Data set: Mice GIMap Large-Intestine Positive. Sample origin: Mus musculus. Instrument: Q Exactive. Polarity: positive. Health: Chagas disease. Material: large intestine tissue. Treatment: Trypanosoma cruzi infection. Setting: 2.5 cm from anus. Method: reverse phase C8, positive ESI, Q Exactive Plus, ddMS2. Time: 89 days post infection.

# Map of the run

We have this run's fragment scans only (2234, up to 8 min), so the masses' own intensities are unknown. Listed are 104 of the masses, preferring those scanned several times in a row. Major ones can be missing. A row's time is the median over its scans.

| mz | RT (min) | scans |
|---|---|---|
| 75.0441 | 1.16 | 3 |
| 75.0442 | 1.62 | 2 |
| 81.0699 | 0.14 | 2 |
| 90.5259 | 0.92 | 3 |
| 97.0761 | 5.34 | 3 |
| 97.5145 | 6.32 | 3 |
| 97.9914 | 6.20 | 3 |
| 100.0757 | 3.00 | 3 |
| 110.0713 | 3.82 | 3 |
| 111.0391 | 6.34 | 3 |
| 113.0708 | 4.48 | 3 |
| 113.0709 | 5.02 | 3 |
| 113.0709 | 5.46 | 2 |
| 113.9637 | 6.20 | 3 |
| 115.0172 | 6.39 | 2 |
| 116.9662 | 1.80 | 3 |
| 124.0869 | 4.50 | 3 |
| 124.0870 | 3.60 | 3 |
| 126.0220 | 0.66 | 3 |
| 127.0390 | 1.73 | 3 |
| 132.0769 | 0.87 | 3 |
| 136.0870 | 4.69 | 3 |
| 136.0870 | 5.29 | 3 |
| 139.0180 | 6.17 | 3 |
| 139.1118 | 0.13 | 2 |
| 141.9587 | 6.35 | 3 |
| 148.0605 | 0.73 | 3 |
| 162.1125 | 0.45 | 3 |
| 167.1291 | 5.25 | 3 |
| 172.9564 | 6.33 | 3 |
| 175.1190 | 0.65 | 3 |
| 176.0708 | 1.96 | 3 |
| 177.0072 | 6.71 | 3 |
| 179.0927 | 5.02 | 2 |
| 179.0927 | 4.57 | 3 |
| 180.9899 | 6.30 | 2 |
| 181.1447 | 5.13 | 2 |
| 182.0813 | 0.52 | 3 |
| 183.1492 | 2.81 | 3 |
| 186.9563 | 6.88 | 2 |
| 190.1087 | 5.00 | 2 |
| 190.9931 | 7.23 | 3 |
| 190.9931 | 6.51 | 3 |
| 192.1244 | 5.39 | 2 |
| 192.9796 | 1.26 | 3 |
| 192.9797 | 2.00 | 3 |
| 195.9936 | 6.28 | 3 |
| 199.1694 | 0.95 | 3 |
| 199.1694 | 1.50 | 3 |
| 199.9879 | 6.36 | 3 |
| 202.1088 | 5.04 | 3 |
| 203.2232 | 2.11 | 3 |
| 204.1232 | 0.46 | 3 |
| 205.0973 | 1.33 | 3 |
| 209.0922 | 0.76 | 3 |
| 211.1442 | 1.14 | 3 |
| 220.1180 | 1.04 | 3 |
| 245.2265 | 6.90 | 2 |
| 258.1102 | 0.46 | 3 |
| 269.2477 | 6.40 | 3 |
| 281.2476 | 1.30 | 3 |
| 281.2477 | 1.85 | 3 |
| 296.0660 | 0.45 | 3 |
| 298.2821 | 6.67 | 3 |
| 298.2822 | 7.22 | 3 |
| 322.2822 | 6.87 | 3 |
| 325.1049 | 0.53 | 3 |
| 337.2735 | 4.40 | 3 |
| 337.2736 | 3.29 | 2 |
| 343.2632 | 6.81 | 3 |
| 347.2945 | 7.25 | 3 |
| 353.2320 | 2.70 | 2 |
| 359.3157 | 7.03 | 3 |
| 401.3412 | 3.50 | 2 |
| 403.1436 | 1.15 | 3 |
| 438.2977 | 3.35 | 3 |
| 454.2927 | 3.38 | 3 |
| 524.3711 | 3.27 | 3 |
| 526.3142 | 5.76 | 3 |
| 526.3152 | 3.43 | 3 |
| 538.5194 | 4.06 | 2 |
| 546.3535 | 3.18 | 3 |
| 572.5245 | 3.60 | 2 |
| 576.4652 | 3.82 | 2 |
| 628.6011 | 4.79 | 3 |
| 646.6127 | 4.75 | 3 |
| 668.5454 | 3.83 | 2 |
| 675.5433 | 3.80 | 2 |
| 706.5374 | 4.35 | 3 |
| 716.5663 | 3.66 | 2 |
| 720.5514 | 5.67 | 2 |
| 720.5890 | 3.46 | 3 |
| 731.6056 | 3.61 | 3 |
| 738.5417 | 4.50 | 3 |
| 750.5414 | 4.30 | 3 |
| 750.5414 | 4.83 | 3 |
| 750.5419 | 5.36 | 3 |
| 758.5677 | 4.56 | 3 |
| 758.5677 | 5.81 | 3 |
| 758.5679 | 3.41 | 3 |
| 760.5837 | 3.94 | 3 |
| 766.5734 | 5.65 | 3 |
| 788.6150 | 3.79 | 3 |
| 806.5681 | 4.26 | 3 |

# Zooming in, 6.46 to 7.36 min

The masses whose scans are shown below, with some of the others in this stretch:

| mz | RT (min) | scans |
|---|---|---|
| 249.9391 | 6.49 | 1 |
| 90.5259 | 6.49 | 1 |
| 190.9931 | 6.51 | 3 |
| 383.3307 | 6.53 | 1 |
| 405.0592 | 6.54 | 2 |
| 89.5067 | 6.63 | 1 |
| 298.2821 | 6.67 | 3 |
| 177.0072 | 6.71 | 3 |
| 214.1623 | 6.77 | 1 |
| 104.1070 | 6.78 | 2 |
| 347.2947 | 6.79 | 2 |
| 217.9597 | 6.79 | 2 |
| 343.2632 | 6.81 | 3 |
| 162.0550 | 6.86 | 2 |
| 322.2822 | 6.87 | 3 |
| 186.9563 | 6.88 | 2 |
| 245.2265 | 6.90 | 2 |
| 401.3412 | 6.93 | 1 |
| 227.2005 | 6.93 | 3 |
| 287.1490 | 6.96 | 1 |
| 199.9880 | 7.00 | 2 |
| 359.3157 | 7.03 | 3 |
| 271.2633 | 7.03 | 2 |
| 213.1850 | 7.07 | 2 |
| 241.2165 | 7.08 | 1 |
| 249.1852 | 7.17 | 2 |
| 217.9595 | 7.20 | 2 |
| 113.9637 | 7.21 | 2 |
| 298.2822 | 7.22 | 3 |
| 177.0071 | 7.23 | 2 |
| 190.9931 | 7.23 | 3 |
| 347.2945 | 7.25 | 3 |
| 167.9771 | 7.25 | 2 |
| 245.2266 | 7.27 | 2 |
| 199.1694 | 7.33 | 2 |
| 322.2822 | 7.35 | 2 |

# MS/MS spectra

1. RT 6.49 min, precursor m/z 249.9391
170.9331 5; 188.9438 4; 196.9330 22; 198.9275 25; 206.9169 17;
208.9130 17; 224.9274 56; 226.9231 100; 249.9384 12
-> Likely inorganic or metal-containing ion.

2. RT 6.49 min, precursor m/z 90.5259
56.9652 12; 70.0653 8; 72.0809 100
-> Unknown.

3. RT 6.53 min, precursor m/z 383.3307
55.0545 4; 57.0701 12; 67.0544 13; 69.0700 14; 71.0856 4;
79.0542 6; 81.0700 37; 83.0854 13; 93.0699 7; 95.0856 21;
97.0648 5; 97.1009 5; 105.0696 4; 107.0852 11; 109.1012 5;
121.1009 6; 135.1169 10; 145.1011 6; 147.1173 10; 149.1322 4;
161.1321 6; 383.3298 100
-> Tentatively 3,5-cholestadien-7-one, CC(C)CCCC(C)C1CCC2C3C(=O)C=C4C=CCCC4(C)C3CCC12C or a related isomer (C27H42O, [M+H]+).
Assigned peaks: 55.0545 C4H7+; 57.0701 C4H9+; 67.0544 C5H7+; 69.0700 C5H9+; 71.0856 C5H11+; 79.0542 C6H7+; 81.0700 C6H9+; 83.0854 C6H11+; 93.0699 C7H9+; 95.0856 C7H11+; 97.0648 C6H9O+; 97.1009 C7H13+; 105.0696 C8H9+; 107.0852 C8H11+; 109.1012 C8H13+; 121.1009 C9H13+; 135.1169 C10H15+; 145.1011 C11H13+; 147.1173 C11H15+; 149.1322 C11H17+; 161.1321 C12H17+; 383.3298 C27H43O+ precursor
Ranked candidates for C27H42O [M+H]+: 3,5-cholestadien-7-one, CC(C)CCCC(C)C1CCC2C3C(=O)C=C4C=CCCC4(C)C3CCC12C 41%; CC(C)CCCC(C)C1CCC2C3=CC=C4CC(=O)CCC4(C)C3CCC21C 20%; CC(C)CCCC(C)C1CCC2C3=CC(=O)C4CC=CCC4(C)C3CCC21C 6%; something else 33%

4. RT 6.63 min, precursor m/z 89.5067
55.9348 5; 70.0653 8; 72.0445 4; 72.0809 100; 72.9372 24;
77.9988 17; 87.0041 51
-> No annotation.

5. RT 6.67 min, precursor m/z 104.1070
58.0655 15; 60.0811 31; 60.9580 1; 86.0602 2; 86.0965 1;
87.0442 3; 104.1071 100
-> Tentatively Choline, C[N+](C)(C)CCO or a related isomer (C5H14NO, [M]+).
Assigned peaks: 58.0655 C3H8N+ (C2H6O lost); 60.0811 C3H10N+ (C2H4O lost); 86.0965 C5H12N+ (H2O lost); 104.1071 C5H14NO+ precursor
Ranked candidates for C5H14NO [M]+: Choline, C[N+](C)(C)CCO 47%; something else 53%

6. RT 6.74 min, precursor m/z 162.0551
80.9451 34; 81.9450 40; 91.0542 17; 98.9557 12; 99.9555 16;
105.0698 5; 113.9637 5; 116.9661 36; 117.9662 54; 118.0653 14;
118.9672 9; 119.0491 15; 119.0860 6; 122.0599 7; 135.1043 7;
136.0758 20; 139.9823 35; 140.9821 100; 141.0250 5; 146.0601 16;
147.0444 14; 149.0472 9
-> Composition C9H8NO2+; not identified further. This scan alone may not settle the call. Some main peaks are unassigned, so the spectrum may be mixed.

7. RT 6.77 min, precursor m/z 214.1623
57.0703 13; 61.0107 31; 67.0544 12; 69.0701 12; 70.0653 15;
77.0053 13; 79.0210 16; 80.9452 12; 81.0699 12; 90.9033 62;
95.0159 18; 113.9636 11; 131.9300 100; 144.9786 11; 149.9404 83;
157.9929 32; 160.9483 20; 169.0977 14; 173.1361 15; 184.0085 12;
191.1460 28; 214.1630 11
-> Ion formula probably C12H24NS+. The call may need more than this one scan. Some main peaks are unassigned, so the spectrum may be mixed.

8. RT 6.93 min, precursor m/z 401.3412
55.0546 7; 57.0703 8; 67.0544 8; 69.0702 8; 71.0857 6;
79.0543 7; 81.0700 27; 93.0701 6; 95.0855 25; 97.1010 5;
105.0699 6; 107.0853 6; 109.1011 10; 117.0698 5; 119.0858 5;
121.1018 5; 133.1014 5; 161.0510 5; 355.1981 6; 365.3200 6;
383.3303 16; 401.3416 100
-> Tentatively 7-Oxocholesterol, CC(C)CCCC(C)C1CCC2C3C(=O)C=C4CC(O)CCC4(C)C3CCC12C or a related isomer (C27H44O2, [M+H]+). Class: Steroids and steroid derivatives.
Assigned peaks: 55.0546 C4H7+; 57.0703 C4H9+; 67.0544 C5H7+; 69.0702 C5H9+; 71.0857 C5H11+; 79.0543 C6H7+; 81.0700 C6H9+; 93.0701 C7H9+; 95.0855 C7H11+; 97.1010 C7H13+; 105.0699 C8H9+; 107.0853 C8H11+; 109.1011 C8H13+; 117.0698 C9H9+; 119.0858 C9H11+; 121.1018 C9H13+; 133.1014 C10H13+; 365.3200 C27H41+ (2 H2O lost); 383.3303 C27H43O+ (H2O lost); 401.3416 C27H45O2+ precursor

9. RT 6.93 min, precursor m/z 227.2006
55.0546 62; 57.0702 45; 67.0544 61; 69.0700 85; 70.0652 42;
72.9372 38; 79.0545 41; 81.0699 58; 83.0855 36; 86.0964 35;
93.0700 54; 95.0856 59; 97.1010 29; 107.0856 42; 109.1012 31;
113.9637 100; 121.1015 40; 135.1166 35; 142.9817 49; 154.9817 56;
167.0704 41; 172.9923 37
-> Fragments with one fitting formula: 109.1012 C8H13+, 97.1010 C7H13+, 95.0856 C7H11+, 83.0855 C6H11+, 81.0699 C6H9+, 69.0700 C5H9+, 67.0544 C5H7+, 57.0702 C4H9+, 55.0546 C4H7+.

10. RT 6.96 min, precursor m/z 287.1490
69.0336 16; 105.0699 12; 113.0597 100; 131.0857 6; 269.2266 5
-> Tentatively C=C(C)C(=O)OCCOCCOCCOC(=O)C(=C)C or a related isomer (C14H22O6, [M+H]+).
Assigned peaks: 69.0336 C4H5O+; 105.0699 C8H9+ (C6H14O6 lost); 113.0597 C6H9O2+ (C8H14O4 lost); 131.0857 C10H11+
Ranked candidates for C14H22O6 [M+H]+: C=C(C)C(=O)OCCOCCOCCOC(=O)C(=C)C 43%; something else 57%

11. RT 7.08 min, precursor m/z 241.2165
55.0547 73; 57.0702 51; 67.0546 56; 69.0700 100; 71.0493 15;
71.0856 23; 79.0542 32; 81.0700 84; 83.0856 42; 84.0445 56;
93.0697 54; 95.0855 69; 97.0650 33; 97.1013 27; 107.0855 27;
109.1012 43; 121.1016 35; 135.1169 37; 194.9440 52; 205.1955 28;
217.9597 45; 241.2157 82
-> C15H29O2+; most likely C15H28O2 as [M+H]+. No structure assigned.
Assigned peaks: 55.0547 C4H7+ (C11H22O2 lost); 57.0702 C4H9+ (C11H20O2 lost); 67.0546 C5H7+ (C10H22O2 lost); 69.0700 C5H9+ (C10H20O2 lost); 71.0493 C4H7O+ (C11H22O lost); 71.0856 C5H11+ (C10H18O2 lost); 79.0542 C6H7+; 81.0700 C6H9+ (C9H20O2 lost); 83.0856 C6H11+ (C9H18O2 lost); 93.0697 C7H9+; 95.0855 C7H11+ (C8H18O2 lost); 97.0650 C6H9O+ (C9H20O lost); 97.1013 C7H13+ (C8H16O2 lost); 107.0855 C8H11+; 109.1012 C8H13+ (C7H16O2 lost); 121.1016 C9H13+; 205.1955 C15H25+ (2 H2O lost); 241.2157 C15H29O2+ precursor

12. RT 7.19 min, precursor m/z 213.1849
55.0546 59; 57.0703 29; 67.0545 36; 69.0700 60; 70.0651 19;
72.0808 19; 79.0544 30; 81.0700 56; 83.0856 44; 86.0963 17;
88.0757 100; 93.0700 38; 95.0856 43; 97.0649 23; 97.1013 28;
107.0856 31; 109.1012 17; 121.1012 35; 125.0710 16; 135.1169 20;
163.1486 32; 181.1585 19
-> Losses from the precursor: CH4O to 181.1585. Fragments with one fitting formula: 109.1012 C8H13+, 97.1013 C7H13+, 97.0649 C6H9O+, 95.0856 C7H11+, 83.0856 C6H11+, 81.0700 C6H9+, 69.0700 C5H9+, 67.0545 C5H7+, 57.0703 C4H9+, 55.0546 C4H7+.

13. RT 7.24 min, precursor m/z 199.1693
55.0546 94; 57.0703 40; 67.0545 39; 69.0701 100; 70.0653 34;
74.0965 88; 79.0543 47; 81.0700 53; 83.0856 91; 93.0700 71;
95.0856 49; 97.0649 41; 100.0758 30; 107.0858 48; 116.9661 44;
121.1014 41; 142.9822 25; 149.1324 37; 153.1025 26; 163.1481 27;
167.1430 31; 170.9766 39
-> Losses from the precursor: CH4O to 167.1430, 2 H2O to 163.1481. Fragments with one fitting formula: 167.1430 C11H19O+, 97.0649 C6H9O+, 95.0856 C7H11+, 83.0856 C6H11+, 81.0700 C6H9+, 69.0701 C5H9+, 67.0545 C5H7+, 57.0703 C4H9+, 55.0546 C4H7+.

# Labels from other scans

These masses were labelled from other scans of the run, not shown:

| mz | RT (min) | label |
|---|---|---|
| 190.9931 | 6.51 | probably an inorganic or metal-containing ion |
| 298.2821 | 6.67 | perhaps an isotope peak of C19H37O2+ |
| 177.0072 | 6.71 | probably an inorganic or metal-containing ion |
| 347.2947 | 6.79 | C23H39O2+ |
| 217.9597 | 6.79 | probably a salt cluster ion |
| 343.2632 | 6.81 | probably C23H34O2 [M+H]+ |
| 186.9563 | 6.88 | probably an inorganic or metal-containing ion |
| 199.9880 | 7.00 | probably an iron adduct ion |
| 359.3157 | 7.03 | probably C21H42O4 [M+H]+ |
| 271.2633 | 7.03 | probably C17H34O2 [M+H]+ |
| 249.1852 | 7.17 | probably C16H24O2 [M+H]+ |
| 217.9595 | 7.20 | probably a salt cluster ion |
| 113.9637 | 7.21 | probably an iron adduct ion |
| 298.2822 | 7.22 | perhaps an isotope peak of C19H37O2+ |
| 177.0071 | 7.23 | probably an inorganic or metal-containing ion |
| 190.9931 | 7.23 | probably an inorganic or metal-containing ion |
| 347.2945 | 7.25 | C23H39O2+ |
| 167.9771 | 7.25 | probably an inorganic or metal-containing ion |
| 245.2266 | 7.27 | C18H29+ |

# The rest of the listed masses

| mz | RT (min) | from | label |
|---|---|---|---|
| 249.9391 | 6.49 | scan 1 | probably an inorganic or metal-containing ion |
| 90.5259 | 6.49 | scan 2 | no label |
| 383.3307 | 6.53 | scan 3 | tentatively 3,5-cholestadien-7-one or an isomer, C27H42O [M+H]+ |
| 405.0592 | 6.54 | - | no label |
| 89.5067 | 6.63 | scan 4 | no label |
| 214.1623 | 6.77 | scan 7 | tentatively C12H24NS+ (the spectrum may be mixed) |
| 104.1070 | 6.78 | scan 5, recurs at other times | tentatively Choline or an isomer, C5H14NO [M]+ (perhaps background, or a peak's tail) |
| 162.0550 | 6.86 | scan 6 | probably C9H8NO2+ (the spectrum may be mixed) |
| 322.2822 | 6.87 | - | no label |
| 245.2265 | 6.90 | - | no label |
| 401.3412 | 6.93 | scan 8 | tentatively 7-Oxocholesterol or an isomer, C27H44O2 [M+H]+ |
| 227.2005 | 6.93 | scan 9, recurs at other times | no label (perhaps background, or a peak's tail) |
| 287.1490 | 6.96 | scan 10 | tentatively C=C(C)C(=O)OCCOCCOCCOC(=O)C(=C)C or an isomer, C14H22O6 [M+H]+, usually a lab contaminant |
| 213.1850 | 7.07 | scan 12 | no label |
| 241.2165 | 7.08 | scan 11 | probably C15H28O2 [M+H]+ |
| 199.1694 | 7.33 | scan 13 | no label |
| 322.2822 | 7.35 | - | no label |